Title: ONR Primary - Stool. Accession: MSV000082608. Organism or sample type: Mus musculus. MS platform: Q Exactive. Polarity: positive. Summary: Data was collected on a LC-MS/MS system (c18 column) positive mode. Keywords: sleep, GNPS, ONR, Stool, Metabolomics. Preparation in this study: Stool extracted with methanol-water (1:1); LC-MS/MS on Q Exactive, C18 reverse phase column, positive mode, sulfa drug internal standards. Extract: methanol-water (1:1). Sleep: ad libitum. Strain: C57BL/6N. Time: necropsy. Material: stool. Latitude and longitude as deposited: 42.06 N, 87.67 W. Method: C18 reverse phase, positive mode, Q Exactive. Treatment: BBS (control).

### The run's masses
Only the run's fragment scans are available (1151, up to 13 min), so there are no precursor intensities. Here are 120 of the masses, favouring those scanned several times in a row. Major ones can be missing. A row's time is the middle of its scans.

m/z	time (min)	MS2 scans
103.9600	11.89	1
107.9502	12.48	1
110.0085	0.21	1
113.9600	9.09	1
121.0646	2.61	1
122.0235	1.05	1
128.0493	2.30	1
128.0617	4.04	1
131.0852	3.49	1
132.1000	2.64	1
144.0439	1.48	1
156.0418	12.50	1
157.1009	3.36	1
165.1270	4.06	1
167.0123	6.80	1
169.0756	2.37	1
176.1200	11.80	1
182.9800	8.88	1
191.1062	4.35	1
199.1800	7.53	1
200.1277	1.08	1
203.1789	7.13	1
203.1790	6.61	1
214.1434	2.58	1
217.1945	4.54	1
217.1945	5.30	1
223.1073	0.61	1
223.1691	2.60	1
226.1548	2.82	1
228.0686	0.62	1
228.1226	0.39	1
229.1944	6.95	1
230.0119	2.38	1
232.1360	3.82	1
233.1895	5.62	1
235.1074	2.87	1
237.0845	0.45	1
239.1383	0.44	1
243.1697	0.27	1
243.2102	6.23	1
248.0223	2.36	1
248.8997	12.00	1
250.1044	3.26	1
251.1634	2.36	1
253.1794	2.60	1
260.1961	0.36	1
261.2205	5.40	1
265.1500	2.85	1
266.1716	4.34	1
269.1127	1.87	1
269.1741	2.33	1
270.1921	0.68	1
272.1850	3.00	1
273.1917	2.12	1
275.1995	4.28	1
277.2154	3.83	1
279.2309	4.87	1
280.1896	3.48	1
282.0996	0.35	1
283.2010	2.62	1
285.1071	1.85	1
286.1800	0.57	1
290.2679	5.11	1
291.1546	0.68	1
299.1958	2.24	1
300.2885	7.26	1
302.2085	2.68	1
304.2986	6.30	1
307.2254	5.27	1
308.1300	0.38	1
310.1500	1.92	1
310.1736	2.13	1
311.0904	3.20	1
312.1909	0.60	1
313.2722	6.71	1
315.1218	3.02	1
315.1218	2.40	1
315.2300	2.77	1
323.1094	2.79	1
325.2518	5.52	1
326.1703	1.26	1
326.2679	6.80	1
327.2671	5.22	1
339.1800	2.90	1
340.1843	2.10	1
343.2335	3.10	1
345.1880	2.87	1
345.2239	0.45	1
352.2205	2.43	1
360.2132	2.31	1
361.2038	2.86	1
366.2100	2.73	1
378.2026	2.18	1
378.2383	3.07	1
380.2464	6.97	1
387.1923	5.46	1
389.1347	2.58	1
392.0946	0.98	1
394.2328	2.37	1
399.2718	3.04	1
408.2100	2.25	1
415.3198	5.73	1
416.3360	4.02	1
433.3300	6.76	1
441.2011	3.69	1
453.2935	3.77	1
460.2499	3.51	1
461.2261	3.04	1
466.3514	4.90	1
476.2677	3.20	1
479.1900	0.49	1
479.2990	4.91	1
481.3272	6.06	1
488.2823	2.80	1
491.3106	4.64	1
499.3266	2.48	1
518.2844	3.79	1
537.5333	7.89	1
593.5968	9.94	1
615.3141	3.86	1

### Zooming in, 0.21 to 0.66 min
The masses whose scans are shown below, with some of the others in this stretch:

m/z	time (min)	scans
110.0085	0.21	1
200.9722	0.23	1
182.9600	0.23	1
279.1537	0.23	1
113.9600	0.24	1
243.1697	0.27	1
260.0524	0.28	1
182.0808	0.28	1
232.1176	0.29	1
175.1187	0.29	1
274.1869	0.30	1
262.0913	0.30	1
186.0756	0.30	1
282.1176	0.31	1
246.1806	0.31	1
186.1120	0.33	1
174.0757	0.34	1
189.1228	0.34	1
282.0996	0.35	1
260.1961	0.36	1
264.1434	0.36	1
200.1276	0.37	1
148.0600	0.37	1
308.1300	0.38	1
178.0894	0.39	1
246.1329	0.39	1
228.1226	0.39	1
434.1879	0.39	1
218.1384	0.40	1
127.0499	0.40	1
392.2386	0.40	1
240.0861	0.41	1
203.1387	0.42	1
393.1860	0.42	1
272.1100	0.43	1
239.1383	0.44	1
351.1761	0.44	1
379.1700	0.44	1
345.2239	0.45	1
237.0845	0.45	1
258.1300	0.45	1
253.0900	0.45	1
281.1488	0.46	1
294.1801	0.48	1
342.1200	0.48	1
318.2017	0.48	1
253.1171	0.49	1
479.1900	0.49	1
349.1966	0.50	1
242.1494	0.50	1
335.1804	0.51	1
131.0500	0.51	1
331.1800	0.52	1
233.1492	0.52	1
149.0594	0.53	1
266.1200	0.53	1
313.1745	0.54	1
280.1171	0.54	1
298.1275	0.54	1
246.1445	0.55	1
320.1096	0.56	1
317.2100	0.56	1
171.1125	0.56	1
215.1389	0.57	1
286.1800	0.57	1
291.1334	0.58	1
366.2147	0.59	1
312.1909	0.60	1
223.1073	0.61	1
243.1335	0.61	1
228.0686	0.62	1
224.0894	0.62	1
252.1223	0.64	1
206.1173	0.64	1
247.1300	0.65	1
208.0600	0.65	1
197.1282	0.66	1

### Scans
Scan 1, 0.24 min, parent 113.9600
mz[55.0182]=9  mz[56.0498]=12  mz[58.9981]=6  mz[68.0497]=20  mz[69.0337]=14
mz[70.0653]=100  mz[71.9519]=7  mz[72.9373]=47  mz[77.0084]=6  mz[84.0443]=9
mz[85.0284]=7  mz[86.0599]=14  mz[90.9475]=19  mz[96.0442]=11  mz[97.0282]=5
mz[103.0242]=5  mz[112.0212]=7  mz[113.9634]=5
Reads as inorganic or metal-containing ion. This scan alone may not settle the call. (p = 0.76)

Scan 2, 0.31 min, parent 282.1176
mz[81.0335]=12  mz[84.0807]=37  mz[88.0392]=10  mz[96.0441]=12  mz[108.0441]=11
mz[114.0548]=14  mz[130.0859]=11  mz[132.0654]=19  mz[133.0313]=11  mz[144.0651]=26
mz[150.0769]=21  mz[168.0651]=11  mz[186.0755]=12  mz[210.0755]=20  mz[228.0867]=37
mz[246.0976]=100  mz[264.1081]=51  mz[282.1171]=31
Likely formula C10H19NO8 ([M+H]+, ion C10H20NO8+). (p = 0.96).
Peak formulas, by exact mass:
- m/z 81.0335 C5H5O+
- m/z 84.0807 C5H10N+
- m/z 88.0392 C3H6NO2+
- m/z 96.0441 C5H6NO+
- m/z 108.0441 C6H6NO+
- m/z 114.0548 C5H8NO2+
- m/z 130.0859 C6H12NO2+
- m/z 132.0654 C5H10NO3+
- m/z 144.0651 C6H10NO3+
- m/z 168.0651 C8H10NO3+
- m/z 186.0755 C8H12NO4+
- m/z 210.0755 C10H12NO4+
- m/z 228.0867 C10H14NO5+ (3 H2O lost)
- m/z 246.0976 C10H16NO6+ (2 H2O lost)
- m/z 264.1081 C10H18NO7+ (H2O lost)
- m/z 282.1171 C10H20NO8+ (precursor)

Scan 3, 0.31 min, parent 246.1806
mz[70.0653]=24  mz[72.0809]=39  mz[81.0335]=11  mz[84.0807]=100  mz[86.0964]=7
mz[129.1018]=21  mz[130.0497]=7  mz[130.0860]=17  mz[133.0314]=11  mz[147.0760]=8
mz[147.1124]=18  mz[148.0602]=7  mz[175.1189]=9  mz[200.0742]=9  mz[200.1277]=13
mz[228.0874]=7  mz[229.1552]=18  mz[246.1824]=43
Likely formula C11H23N3O3 ([M+H]+, ion C11H24N3O3+). (p = 0.91). Likely class: Carboxylic acids and derivatives.
Peak formulas, by exact mass:
- m/z 70.0653 C4H8N+
- m/z 72.0809 C4H10N+
- m/z 81.0335 C5H5O+
- m/z 84.0807 C5H10N+
- m/z 86.0964 C5H12N+
- m/z 129.1018 C6H13N2O+
- m/z 130.0497 C5H8NO3+
- m/z 130.0860 C6H12NO2+
- m/z 147.0760 C5H11N2O3+ (C6H13N lost)
- m/z 147.1124 C6H15N2O2+ (C5H9NO lost)
- m/z 200.1277 C10H18NO3+ (CH6N2 lost)
- m/z 229.1552 C11H21N2O3+ (NH3 lost)
- m/z 246.1824 C11H24N3O3+ (precursor)
Structure candidates for C11H23N3O3 [M+H]+, most likely first:
- 39% Valyllysine, CC(C)C(N)C(=O)NC(CCCCN)C(=O)O
- 5% Lysylvaline, CC(C)C(NC(=O)C(N)CCCCN)C(=O)O
- 56% something else

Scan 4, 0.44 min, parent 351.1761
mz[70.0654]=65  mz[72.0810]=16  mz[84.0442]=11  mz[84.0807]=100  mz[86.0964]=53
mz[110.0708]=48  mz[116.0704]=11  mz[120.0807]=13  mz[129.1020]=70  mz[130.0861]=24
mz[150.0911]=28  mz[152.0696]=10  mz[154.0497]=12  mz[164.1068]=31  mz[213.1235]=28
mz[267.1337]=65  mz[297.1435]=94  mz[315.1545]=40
Likely formula C14H26N2O8 ([M+H]+, ion C14H27N2O8+). This scan alone may not settle the call. (p = 0.82).
Peak formulas, by exact mass:
- m/z 70.0654 C4H8N+
- m/z 72.0810 C4H10N+
- m/z 84.0442 C4H6NO+
- m/z 84.0807 C5H10N+
- m/z 86.0964 C5H12N+
- m/z 116.0704 C5H10NO2+
- m/z 120.0807 C8H10N+
- m/z 129.1020 C6H13N2O+
- m/z 130.0861 C6H12NO2+
- m/z 150.0911 C9H12NO+
- m/z 152.0696 C8H10NO2+
- m/z 154.0497 C7H8NO3+
- m/z 164.1068 C10H14NO+
- m/z 213.1235 C10H17N2O3+
- m/z 267.1337 C13H19N2O4+
- m/z 297.1435 C14H21N2O5+ (3 H2O lost)
- m/z 315.1545 C14H23N2O6+ (2 H2O lost)

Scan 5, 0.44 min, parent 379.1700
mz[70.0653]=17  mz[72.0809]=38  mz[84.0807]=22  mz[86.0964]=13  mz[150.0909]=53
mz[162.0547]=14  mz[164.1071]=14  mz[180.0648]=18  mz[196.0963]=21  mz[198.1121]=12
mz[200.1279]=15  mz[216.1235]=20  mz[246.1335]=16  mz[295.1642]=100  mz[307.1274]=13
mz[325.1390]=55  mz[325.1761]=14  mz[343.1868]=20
Ion formula probably C15H27N2O9+. (p = 0.50).
Peak formulas, by exact mass:
- m/z 70.0653 C4H8N+
- m/z 72.0809 C4H10N+
- m/z 84.0807 C5H10N+
- m/z 86.0964 C5H12N+
- m/z 150.0909 C9H12NO+
- m/z 162.0547 C9H8NO2+
- m/z 164.1071 C10H14NO+
- m/z 180.0648 C9H10NO3+
- m/z 196.0963 C10H14NO3+
- m/z 198.1121 C10H16NO3+
- m/z 200.1279 C10H18NO3+
- m/z 216.1235 C10H18NO4+
- m/z 246.1335 C11H20NO5+
- m/z 307.1274 C15H19N2O5+
- m/z 325.1390 C15H21N2O6+ (3 H2O lost)

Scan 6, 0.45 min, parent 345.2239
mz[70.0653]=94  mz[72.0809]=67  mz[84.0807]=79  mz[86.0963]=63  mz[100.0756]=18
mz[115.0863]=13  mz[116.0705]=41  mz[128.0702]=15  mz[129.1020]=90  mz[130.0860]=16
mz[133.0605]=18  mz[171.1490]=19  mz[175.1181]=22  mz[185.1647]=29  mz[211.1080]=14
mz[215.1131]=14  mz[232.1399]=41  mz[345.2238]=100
Likely formula C14H28N6O4 ([M+H]+, ion C14H29N6O4+). (p = 0.96).
Peak formulas, by exact mass:
- m/z 70.0653 C4H8N+
- m/z 72.0809 C4H10N+
- m/z 84.0807 C5H10N+
- m/z 86.0963 C5H12N+
- m/z 100.0756 C5H10NO+
- m/z 115.0863 C5H11N2O+
- m/z 116.0705 C5H10NO2+
- m/z 128.0702 C6H10NO2+
- m/z 129.1020 C6H13N2O+
- m/z 130.0860 C6H12NO2+
- m/z 133.0605 C4H9N2O3+
- m/z 171.1490 C9H19N2O+
- m/z 175.1181 C6H15N4O2+
- m/z 185.1647 C10H21N2O+
- m/z 211.1080 C10H15N2O3+
- m/z 215.1131 C8H15N4O3+
- m/z 232.1399 C8H18N5O3+
- m/z 345.2238 C14H29N6O4+ (precursor)
Structure candidates for C14H28N6O4 [M+H]+, most likely first:
- 7% Gly-Arg-Leu, CC(C)CC(NC(=O)C(CCCN=C(N)N)NC(=O)CN)C(=O)O
- 5% Gly-Arg-Ile, CCC(C)C(NC(=O)C(CCCN=C(N)N)NC(=O)CN)C(=O)O
- 88% something else

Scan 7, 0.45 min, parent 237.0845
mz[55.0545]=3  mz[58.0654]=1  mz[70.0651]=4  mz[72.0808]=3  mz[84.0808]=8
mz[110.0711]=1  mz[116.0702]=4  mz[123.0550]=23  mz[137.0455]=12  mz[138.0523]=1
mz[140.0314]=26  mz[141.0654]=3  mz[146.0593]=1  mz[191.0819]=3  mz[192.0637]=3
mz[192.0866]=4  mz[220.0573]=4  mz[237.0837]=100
Ion formula probably C9H14N2NaO4+. (p = 0.74).
Peak formulas, by exact mass:
- m/z 55.0545 C4H7+
- m/z 58.0654 C3H8N+
- m/z 70.0651 C4H8N+
- m/z 72.0808 C4H10N+
- m/z 84.0808 C5H10N+
- m/z 116.0702 C5H10NO2+
- m/z 123.0550 C6H7N2O+
- m/z 138.0523 C5H9NNaO2+ (C4H5NO2 lost)
- m/z 140.0314 C4H7NNaO3+ (C5H7NO lost)
- m/z 141.0654 C6H9N2O2+ (C3H5NaO2 lost)
- m/z 146.0593 C9H8NO+
- m/z 192.0637 C8H11NNaO3+ (CH3NO lost)
- m/z 220.0573 C9H11NNaO4+ (NH3 lost)
- m/z 237.0837 C9H14N2NaO4+ (precursor)

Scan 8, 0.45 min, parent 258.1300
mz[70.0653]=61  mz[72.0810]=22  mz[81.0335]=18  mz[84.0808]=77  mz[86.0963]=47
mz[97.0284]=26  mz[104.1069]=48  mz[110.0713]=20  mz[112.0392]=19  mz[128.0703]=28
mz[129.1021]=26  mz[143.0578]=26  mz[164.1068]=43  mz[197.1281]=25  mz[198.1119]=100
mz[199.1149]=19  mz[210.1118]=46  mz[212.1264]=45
Ion formula probably C12H20NO5+. (p = 0.67).
Peak formulas, by exact mass:
- m/z 70.0653 C4H8N+
- m/z 72.0810 C4H10N+
- m/z 81.0335 C5H5O+
- m/z 84.0808 C5H10N+
- m/z 86.0963 C5H12N+
- m/z 97.0284 C5H5O2+
- m/z 104.1069 C5H14NO+
- m/z 112.0392 C5H6NO2+
- m/z 128.0703 C6H10NO2+
- m/z 164.1068 C10H14NO+ (C2H6O4 lost)
- m/z 198.1119 C10H16NO3+ (C2H4O2 lost)
- m/z 210.1118 C11H16NO3+ (CH4O2 lost)

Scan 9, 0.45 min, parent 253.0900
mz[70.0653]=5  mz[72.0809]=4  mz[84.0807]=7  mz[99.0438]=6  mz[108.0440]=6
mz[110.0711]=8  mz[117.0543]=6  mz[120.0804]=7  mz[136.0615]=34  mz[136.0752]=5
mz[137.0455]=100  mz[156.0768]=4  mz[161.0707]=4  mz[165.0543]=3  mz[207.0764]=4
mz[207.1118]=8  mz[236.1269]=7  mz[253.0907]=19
Likely formula C10H12N4O4 ([M+H]+, ion C10H13N4O4+). (p = 0.73).
Peak formulas, by exact mass:
- m/z 70.0653 C4H8N+
- m/z 72.0809 C4H10N+
- m/z 84.0807 C5H10N+
- m/z 99.0438 C5H7O2+
- m/z 108.0440 C6H6NO+
- m/z 110.0711 C5H8N3+
- m/z 117.0543 C5H9O3+
- m/z 120.0804 C8H10N+
- m/z 136.0752 C8H10NO+
- m/z 137.0455 C5H5N4O+
- m/z 156.0768 C6H10N3O2+ (C4H3NO2 lost)
- m/z 161.0707 C9H9N2O+ (CH4N2O3 lost)
- m/z 253.0907 C10H13N4O4+ (precursor)
Structure candidates for C10H12N4O4 [M+H]+, most likely first:
- 19% Deoxyinosine, O=c1[nH]cnc2c1ncn2C1CC(O)C(CO)O1
- 3% O=c1[nH]cnc2c1ncn2C1OC(CO)CC1O
- 78% something else

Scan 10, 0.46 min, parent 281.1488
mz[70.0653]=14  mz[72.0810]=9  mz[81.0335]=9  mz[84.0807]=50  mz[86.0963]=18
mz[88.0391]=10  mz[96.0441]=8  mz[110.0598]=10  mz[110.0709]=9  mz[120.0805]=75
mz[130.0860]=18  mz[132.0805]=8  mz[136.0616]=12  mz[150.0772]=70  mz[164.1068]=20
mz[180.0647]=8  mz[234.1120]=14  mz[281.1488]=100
Ion formula C14H21N2O4+; adduct and structure open. (p = 0.96). Likely class: Carboxylic acids and derivatives. This scan alone may not settle the call.
Peak formulas, by exact mass:
- m/z 70.0653 C4H8N+
- m/z 72.0810 C4H10N+
- m/z 81.0335 C5H5O+
- m/z 84.0807 C5H10N+
- m/z 86.0963 C5H12N+
- m/z 88.0391 C3H6NO2+
- m/z 96.0441 C5H6NO+
- m/z 110.0598 C6H8NO+
- m/z 120.0805 C8H10N+
- m/z 130.0860 C6H12NO2+
- m/z 132.0805 C9H10N+
- m/z 164.1068 C10H14NO+
- m/z 180.0647 C9H10NO3+
- m/z 234.1120 C13H16NO3+ (CH5NO lost)
- m/z 281.1488 C14H21N2O4+ (precursor)

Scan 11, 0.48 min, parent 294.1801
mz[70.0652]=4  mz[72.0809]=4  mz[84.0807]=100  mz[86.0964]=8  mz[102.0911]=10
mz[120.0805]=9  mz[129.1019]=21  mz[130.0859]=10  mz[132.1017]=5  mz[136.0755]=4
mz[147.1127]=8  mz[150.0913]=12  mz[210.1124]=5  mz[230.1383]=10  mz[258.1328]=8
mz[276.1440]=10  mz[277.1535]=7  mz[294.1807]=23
[M+H]+ of C15H23N3O3; a weak lead is Lysylphenylalanine, NCCCCC(N)C(=O)NC(Cc1ccccc1)C(=O)O or something close to it. (p = 0.54). Likely class: Carboxylic acids and derivatives.
Peak formulas, by exact mass:
- m/z 70.0652 C4H8N+
- m/z 72.0809 C4H10N+
- m/z 84.0807 C5H10N+
- m/z 86.0964 C5H12N+
- m/z 102.0911 C5H12NO+
- m/z 120.0805 C8H10N+
- m/z 129.1019 C6H13N2O+
- m/z 130.0859 C6H12NO2+
- m/z 132.1017 C6H14NO2+
- m/z 147.1127 C6H15N2O2+
- m/z 150.0913 C9H12NO+
- m/z 210.1124 C11H16NO3+ (C4H8N2 lost)
- m/z 277.1535 C15H21N2O3+ (NH3 lost)
- m/z 294.1807 C15H24N3O3+ (precursor)

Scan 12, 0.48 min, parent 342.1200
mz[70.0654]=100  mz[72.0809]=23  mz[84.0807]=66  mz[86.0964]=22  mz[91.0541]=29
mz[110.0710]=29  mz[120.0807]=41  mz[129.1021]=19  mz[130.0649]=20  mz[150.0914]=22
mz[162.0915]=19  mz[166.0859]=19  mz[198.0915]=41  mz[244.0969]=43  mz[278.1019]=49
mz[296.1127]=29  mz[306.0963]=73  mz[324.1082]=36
Low-mass fragments fit 150.0914 C9H12NO+, 130.0649 C9H8N+, 129.1021 C6H13N2O+, 120.0807 C8H10N+, 110.0710 C5H8N3+, 91.0541 C7H7+, 86.0964 C5H12N+, 84.0807 C5H10N+, 72.0809 C4H10N+, 70.0654 C4H8N+.

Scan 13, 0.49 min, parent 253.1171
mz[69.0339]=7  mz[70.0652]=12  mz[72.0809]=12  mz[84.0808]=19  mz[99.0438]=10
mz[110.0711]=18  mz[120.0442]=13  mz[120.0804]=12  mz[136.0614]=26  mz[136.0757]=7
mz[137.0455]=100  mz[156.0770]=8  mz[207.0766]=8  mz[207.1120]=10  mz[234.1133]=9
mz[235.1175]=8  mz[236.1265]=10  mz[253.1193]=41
Ion formula probably C12H17N2O4+. This scan alone may not settle the call.

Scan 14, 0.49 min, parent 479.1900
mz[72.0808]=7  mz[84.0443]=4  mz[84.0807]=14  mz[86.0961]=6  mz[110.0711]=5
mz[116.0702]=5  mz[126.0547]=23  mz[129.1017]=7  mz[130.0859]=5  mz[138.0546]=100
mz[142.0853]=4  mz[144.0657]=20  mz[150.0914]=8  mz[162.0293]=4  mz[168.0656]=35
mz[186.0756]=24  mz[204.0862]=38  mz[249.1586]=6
Low-mass fragments fit 168.0656 C8H10NO3+, 150.0914 C9H12NO+, 144.0657 C6H10NO3+, 138.0546 C7H8NO2+, 129.1017 C6H13N2O+, 126.0547 C6H8NO2+, 110.0711 C5H8N3+, 86.0961 C5H12N+, 84.0807 C5H10N+, 72.0808 C4H10N+.

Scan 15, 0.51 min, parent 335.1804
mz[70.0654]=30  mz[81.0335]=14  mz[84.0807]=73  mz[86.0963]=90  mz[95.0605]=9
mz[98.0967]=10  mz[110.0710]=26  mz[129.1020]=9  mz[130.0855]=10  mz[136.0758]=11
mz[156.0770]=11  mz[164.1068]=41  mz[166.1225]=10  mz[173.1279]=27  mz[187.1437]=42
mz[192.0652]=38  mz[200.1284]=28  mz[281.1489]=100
Ion formula probably C14H27N2O7+. Another ion of the same compound would help confirm this. (p = 0.72).
Peak formulas, by exact mass:
- m/z 70.0654 C4H8N+
- m/z 81.0335 C5H5O+
- m/z 84.0807 C5H10N+
- m/z 86.0963 C5H12N+
- m/z 95.0605 C5H7N2+
- m/z 98.0967 C6H12N+
- m/z 129.1020 C6H13N2O+
- m/z 130.0855 C6H12NO2+
- m/z 136.0758 C8H10NO+
- m/z 164.1068 C10H14NO+
- m/z 166.1225 C10H16NO+
- m/z 173.1279 C8H17N2O2+
- m/z 187.1437 C9H19N2O2+
- m/z 200.1284 C10H18NO3+
- m/z 281.1489 C14H21N2O4+ (3 H2O lost)

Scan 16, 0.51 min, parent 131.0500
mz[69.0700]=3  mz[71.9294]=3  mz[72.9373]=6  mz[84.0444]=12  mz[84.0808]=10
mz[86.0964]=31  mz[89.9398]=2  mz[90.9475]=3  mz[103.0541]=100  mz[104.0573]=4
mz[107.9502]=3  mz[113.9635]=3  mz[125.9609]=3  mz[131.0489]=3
Low-mass fragments fit 103.0541 C8H7+, 84.0808 C5H10N+.

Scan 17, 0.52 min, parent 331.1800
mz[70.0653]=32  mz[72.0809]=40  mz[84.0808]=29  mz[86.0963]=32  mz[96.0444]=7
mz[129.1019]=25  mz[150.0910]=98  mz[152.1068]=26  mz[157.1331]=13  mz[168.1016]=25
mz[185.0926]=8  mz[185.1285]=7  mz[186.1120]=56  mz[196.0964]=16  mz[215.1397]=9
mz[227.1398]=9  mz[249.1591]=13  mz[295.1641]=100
Low-mass fragments fit 157.1331 C8H17N2O+, 152.1068 C9H14NO+, 150.0910 C9H12NO+, 129.1019 C6H13N2O+, 96.0444 C5H6NO+, 86.0963 C5H12N+, 84.0808 C5H10N+, 72.0809 C4H10N+, 70.0653 C4H8N+.

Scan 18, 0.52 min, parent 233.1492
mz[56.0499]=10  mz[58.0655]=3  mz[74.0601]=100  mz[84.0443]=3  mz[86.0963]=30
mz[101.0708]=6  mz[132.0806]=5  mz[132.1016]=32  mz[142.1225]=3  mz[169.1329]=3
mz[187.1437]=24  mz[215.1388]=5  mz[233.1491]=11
Likely formula C10H20N2O4 ([M+H]+, ion C10H21N2O4+). (p = 0.99). Likely class: Carboxylic acids and derivatives.
Peak formulas, by exact mass:
- m/z 56.0499 C3H6N+
- m/z 74.0601 C3H8NO+
- m/z 86.0963 C5H12N+
- m/z 101.0708 C4H9N2O+
- m/z 132.0806 C9H10N+
- m/z 132.1016 C6H14NO2+
- m/z 187.1437 C9H19N2O2+ (CH2O2 lost)
- m/z 215.1388 C10H19N2O3+ (H2O lost)
- m/z 233.1491 C10H21N2O4+ (precursor)

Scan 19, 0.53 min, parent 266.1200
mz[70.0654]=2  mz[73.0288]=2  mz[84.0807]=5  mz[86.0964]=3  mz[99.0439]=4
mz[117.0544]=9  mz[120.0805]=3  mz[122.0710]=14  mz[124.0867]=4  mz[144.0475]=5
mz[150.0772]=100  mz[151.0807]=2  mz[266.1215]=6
Low-mass fragments fit 150.0772 C6H8N5+, 84.0807 C5H10N+.

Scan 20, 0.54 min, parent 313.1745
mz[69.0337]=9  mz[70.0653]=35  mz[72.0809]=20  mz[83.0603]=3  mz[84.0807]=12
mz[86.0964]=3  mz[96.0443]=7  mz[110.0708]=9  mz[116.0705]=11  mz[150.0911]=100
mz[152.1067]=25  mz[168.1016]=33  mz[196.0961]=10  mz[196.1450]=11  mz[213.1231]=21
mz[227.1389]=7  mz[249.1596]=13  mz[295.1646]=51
[M+H]+ of C15H24N2O5; a weak lead is CC(C)(C)OC(=O)N1CCCC1C(=O)N1CCCC1C(=O)O or something close to it. This scan alone may not settle the call. (p = 0.52).
Peak formulas, by exact mass:
- m/z 69.0337 C4H5O+
- m/z 70.0653 C4H8N+
- m/z 72.0809 C4H10N+
- m/z 84.0807 C5H10N+
- m/z 96.0443 C5H6NO+
- m/z 116.0705 C5H10NO2+
- m/z 150.0911 C9H12NO+
- m/z 152.1067 C9H14NO+
- m/z 168.1016 C9H14NO2+
- m/z 196.0961 C10H14NO3+
- m/z 213.1231 C10H17N2O3+
- m/z 227.1389 C11H19N2O3+ (C4H6O2 lost)
- m/z 249.1596 C14H21N2O2+ (CH2O2 + H2O lost)
- m/z 295.1646 C15H23N2O4+ (H2O lost)

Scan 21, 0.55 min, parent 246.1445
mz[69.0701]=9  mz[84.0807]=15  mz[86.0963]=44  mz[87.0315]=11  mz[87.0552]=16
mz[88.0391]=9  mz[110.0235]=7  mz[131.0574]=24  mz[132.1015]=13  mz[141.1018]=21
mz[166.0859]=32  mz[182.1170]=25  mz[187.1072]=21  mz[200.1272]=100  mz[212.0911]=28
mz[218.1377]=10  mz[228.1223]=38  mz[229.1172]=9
Likely formula C10H19N3O4 ([M+H]+, ion C10H20N3O4+).

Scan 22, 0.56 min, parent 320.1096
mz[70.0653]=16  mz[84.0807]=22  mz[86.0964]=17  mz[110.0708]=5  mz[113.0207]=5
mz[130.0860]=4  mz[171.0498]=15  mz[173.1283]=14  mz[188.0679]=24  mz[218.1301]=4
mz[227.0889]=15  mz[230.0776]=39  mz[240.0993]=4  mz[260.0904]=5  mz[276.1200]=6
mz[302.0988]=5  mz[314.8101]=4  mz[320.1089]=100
Likely formula C14H19NO6 ([M+Na]+, ion C14H19NNaO6+). (p = 0.88). Likely class: Carboxylic acids and derivatives.
Peak formulas, by exact mass:
- m/z 70.0653 C4H8N+
- m/z 84.0807 C5H10N+
- m/z 86.0964 C5H12N+
- m/z 113.0207 C3H6NaO3+
- m/z 130.0860 C6H12NO2+
- m/z 188.0679 C9H11NNaO2+
- m/z 227.0889 C9H16NaO5+ (C5H3NO lost)
- m/z 230.0776 C11H13NNaO3+ (C3H6O3 lost)
- m/z 240.0993 C13H15NNaO2+ (CH4O4 lost)
- m/z 260.0904 C14H14NO4+
- m/z 276.1200 C13H19NNaO4+ (CO2 lost)
- m/z 302.0988 C14H17NNaO5+ (H2O lost)
- m/z 320.1089 C14H19NNaO6+ (precursor)
Structure candidates for C14H19NO6 [M+Na]+, most likely first:
- 7% O=C(O)C(Cc1ccccc1)NC1OC(CO)C(O)C1O
- 5% O=C(O)C(Cc1ccccc1)NCC(=O)C(O)C(O)CO
- 4% COc1ccc(C=NC2C(O)OC(CO)C(O)C2O)cc1
- 84% something else

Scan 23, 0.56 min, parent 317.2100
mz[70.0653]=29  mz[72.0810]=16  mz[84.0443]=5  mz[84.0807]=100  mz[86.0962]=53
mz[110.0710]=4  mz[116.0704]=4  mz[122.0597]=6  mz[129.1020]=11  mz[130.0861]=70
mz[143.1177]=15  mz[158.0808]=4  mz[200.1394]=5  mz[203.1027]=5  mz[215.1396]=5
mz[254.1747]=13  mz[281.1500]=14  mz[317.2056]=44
Low-mass fragments fit 143.1177 C7H15N2O+, 129.1020 C6H13N2O+, 86.0962 C5H12N+, 84.0807 C5H10N+, 72.0810 C4H10N+, 70.0653 C4H8N+.

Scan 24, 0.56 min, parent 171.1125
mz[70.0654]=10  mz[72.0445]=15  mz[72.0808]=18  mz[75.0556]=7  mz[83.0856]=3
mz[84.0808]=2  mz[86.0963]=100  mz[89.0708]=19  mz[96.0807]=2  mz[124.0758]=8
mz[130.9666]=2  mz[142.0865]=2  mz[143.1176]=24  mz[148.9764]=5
Ion formula C8H15N2O2+; adduct and structure open. (p = 1.00).
Peak formulas, by exact mass:
- m/z 70.0654 C4H8N+
- m/z 72.0445 C3H6NO+ (C5H9NO lost)
- m/z 72.0808 C4H10N+ (C4H5NO2 lost)
- m/z 75.0556 C2H7N2O+ (C6H8O lost)
- m/z 86.0963 C5H12N+ (C3H3NO2 lost)
- m/z 89.0708 C3H9N2O+ (C5H6O lost)
- m/z 124.0758 C7H10NO+ (CH5NO lost)
- m/z 143.1176 C7H15N2O+ (CO lost)

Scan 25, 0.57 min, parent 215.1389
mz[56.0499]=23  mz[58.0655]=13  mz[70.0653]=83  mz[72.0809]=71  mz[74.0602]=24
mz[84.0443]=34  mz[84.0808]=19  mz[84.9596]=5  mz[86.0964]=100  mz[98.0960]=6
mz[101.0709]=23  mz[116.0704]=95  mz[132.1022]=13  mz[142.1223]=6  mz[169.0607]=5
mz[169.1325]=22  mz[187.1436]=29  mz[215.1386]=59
Comes out with scan 18, and the two masses fit one molecule, C10H20N2O4, as [M+H]+ there and [M+H-H2O]+ here. That would make the ion C10H19N2O3+.
Peak formulas, by exact mass:
- m/z 56.0499 C3H6N+
- m/z 58.0655 C3H8N+
- m/z 70.0653 C4H8N+
- m/z 72.0809 C4H10N+
- m/z 74.0602 C3H8NO+
- m/z 84.0443 C4H6NO+
- m/z 84.0808 C5H10N+
- m/z 86.0964 C5H12N+
- m/z 98.0960 C6H12N+
- m/z 101.0709 C4H9N2O+
- m/z 116.0704 C5H10NO2+ (C5H9NO lost)
- m/z 132.1022 C6H14NO2+ (C4H5NO lost)
- m/z 142.1223 C8H16NO+ (C2H3NO2 lost)
- m/z 169.1325 C9H17N2O+ (CH2O2 lost)
- m/z 187.1436 C9H19N2O2+ (CO lost)
- m/z 215.1386 C10H19N2O3+ (precursor)

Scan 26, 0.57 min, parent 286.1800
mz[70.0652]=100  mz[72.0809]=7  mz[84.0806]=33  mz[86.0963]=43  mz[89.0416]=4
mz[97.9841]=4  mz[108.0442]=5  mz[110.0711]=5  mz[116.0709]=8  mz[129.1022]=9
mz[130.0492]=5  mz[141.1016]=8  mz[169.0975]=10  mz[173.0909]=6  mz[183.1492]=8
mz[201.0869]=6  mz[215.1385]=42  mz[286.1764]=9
Low-mass fragments fit 116.0709 C5H10NO2+, 110.0711 C5H8N3+, 86.0963 C5H12N+, 84.0806 C5H10N+, 72.0809 C4H10N+, 70.0652 C4H8N+.

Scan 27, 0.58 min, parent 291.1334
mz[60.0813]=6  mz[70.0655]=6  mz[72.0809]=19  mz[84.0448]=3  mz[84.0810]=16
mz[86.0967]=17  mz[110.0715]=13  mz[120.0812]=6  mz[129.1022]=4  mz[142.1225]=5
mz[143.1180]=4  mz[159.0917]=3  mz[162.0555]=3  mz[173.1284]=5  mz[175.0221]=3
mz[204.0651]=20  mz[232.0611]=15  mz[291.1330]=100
Ion formula probably C15H19N2O4+. (p = 0.59).
Peak formulas, by exact mass:
- m/z 60.0813 C3H10N+
- m/z 70.0655 C4H8N+
- m/z 72.0809 C4H10N+
- m/z 84.0448 C4H6NO+
- m/z 84.0810 C5H10N+
- m/z 86.0967 C5H12N+
- m/z 120.0812 C8H10N+
- m/z 129.1022 C6H13N2O+
- m/z 143.1180 C7H15N2O+
- m/z 159.0917 C10H11N2+
- m/z 162.0555 C9H8NO2+
- m/z 204.0651 C11H10NO3+ (C4H9NO lost)
- m/z 291.1330 C15H19N2O4+ (precursor)

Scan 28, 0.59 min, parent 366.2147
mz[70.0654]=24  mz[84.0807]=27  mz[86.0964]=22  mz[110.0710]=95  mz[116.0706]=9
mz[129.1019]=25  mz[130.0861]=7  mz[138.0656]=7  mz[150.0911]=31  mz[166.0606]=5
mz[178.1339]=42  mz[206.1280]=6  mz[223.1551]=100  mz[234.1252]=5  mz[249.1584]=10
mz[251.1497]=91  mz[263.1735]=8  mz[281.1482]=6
[M+H]+ of C17H27N5O4; a weak lead is CC(C)CC(NC(=O)C(N)Cc1cnc[nH]1)C(=O)N1CCCC1C(=O)O or something close to it. (p = 0.52).
Peak formulas, by exact mass:
- m/z 70.0654 C4H8N+
- m/z 84.0807 C5H10N+
- m/z 86.0964 C5H12N+
- m/z 110.0710 C5H8N3+
- m/z 116.0706 C5H10NO2+
- m/z 129.1019 C6H13N2O+
- m/z 130.0861 C6H12NO2+
- m/z 138.0656 C6H8N3O+
- m/z 150.0911 C9H12NO+
- m/z 166.0606 C7H8N3O2+
- m/z 178.1339 C10H16N3+
- m/z 206.1280 C11H16N3O+
- m/z 223.1551 C11H19N4O+
- m/z 249.1584 C14H21N2O2+
- m/z 251.1497 C12H19N4O2+
- m/z 281.1482 C14H21N2O4+ (C3H7N3 lost)
Structure candidates for C17H27N5O4 [M+H]+, most likely first:
- 11% CC(C)CC(NC(=O)C(N)Cc1cnc[nH]1)C(=O)N1CCCC1C(=O)O
- 4% CCC(C)C(NC(=O)C(N)Cc1cnc[nH]1)C(=O)N1CCCC1C(=O)O
- 4% CC(C)CC(N)C(=O)NC(Cc1cnc[nH]1)C(=O)N1CCCC1C(=O)O
- 81% something else

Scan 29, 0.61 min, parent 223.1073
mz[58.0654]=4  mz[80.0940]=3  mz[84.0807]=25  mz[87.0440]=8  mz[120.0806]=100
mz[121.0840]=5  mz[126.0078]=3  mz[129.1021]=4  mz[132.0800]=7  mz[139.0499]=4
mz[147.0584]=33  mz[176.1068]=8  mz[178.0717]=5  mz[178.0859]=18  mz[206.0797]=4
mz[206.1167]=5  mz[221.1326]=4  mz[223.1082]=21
Likely formula C11H14N2O3 ([M+H]+, ion C11H15N2O3+). (p = 0.87).
Peak formulas, by exact mass:
- m/z 84.0807 C5H10N+
- m/z 87.0440 C4H7O2+
- m/z 120.0806 C8H10N+
- m/z 132.0800 C9H10N+ (C2H5NO3 lost)
- m/z 178.0859 C10H12NO2+ (CH3NO lost)
- m/z 223.1082 C11H15N2O3+ (precursor)
Structure candidates for C11H14N2O3 [M+H]+, most likely first:
- 23% Glycyl-phenylalanine, NCC(=O)NC(Cc1ccccc1)C(=O)O
- 77% something else

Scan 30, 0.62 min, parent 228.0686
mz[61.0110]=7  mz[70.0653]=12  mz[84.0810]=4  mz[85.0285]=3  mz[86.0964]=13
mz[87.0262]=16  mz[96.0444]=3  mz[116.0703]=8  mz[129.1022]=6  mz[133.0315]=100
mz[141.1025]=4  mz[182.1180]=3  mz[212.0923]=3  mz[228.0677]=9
Ion formula probably C10H14NO3S+. (p = 0.70).
Peak formulas, by exact mass:
- m/z 61.0110 C2H5S+
- m/z 70.0653 C4H8N+
- m/z 84.0810 C5H10N+
- m/z 87.0262 C4H7S+
- m/z 116.0703 C5H10NO2+
- m/z 133.0315 C5H9O2S+ (C5H5NO lost)
- m/z 228.0677 C10H14NO3S+ (precursor)
Structure candidates for C10H14NO3S [M]+, most likely first:
- 17% CSCCC(C(=O)O)[n+]1cccc(O)c1 (in silico)
- 83% something else

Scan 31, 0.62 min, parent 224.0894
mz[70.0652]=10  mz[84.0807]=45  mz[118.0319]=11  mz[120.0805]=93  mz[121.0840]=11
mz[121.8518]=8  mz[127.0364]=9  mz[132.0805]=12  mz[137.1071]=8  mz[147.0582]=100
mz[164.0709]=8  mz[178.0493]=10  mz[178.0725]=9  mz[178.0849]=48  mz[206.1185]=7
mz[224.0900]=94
Ion formula probably C9H15NNaO4+. Another ion of the same compound would help confirm this.

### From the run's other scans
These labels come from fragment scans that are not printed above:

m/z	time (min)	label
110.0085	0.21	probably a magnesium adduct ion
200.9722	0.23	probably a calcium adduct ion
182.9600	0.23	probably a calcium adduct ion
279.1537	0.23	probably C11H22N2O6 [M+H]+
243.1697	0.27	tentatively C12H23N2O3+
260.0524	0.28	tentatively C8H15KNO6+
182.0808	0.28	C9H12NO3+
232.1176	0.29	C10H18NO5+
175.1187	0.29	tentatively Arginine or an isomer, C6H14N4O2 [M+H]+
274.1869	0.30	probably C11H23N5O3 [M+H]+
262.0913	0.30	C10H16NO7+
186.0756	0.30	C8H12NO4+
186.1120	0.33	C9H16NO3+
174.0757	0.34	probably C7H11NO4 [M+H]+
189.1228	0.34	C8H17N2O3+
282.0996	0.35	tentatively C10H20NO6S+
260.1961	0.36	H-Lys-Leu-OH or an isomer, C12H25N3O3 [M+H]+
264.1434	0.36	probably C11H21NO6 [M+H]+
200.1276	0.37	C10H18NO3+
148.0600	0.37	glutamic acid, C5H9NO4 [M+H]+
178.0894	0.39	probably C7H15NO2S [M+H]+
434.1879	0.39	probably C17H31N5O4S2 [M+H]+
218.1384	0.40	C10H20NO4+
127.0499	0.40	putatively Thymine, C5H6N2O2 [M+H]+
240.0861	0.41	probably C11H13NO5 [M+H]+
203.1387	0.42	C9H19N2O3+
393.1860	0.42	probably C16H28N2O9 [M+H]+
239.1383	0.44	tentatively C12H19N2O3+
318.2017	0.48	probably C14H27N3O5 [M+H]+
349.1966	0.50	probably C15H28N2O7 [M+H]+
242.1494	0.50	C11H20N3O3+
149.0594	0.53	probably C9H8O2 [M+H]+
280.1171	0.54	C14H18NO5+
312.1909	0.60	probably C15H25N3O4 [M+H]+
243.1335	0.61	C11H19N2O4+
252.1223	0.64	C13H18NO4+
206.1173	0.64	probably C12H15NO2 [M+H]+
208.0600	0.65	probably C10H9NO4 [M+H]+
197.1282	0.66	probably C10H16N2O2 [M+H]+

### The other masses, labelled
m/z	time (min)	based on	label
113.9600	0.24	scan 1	probably an inorganic or metal-containing ion
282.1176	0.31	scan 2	probably C10H19NO8 [M+H]+
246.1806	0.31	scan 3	probably C11H23N3O3 [M+H]+
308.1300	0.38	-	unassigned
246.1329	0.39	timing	probably [M+H-H2O]+ of the molecule that gives 264.1434 (C11H21NO6)
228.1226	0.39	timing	probably [M+H-2H2O]+ of the molecule that gives 264.1434 (C11H21NO6)
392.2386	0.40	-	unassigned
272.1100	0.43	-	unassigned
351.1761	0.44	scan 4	probably C14H26N2O8 [M+H]+
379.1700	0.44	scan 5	tentatively C15H27N2O9+
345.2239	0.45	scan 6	probably C14H28N6O4 [M+H]+
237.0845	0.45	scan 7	tentatively C9H14N2NaO4+
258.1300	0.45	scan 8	tentatively C12H20NO5+
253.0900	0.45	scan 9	probably C10H12N4O4 [M+H]+
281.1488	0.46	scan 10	probably C14H21N2O4+
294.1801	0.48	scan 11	tentatively Lysylphenylalanine or an isomer, C15H23N3O3 [M+H]+
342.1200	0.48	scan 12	unassigned
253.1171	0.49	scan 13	tentatively C12H17N2O4+
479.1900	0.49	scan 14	unassigned
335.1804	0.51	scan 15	tentatively C14H27N2O7+
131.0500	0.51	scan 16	unassigned
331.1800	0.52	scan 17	unassigned
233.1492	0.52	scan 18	probably C10H20N2O4 [M+H]+
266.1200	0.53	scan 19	unassigned
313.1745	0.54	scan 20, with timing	tentatively CC(C)(C)OC(=O)N1CCCC1C(=O)N1CCCC1C(=O)O or an isomer, C15H24N2O5 [M+H]+, usually a lab contaminant, though it may just be [M+H-2H2O]+ of the molecule that gives 349.1966 (C15H28N2O7)
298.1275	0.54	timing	probably [M+H]+ of the molecule that gives 320.1096 (C14H19NO6)
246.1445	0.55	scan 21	probably C10H19N3O4 [M+H]+
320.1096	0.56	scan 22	probably C14H19NO6 [M+Na]+
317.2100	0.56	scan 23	unassigned
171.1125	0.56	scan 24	C8H15N2O2+
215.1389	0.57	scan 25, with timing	probably [M+H-H2O]+ of the molecule that gives 233.1492 (C10H20N2O4)
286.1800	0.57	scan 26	unassigned
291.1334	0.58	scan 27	tentatively C15H19N2O4+
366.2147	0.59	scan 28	tentatively CC(C)CC(NC(=O)C(N)Cc1cnc[nH]1)C(=O)N1CCCC1C(=O)O or an isomer, C17H27N5O4 [M+H]+
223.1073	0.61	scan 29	probably C11H14N2O3 [M+H]+
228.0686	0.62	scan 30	tentatively C10H14NO3S+
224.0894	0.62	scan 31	tentatively C9H15NNaO4+
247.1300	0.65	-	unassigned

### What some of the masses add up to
- At 0.36 min, 3 masses probably come from one molecule, C11H21NO6: 264.1434 [M+H]+, 246.1329 [M+H-H2O]+ and 228.1226 [M+H-2H2O]+.
- At 0.52 min, 2 masses probably come from one molecule, C10H20N2O4: 233.1492 [M+H]+ and 215.1389 [M+H-H2O]+.
- At 0.56 min, 2 masses probably come from one molecule, C14H19NO6: 320.1096 [M+Na]+ and 298.1275 [M+H]+.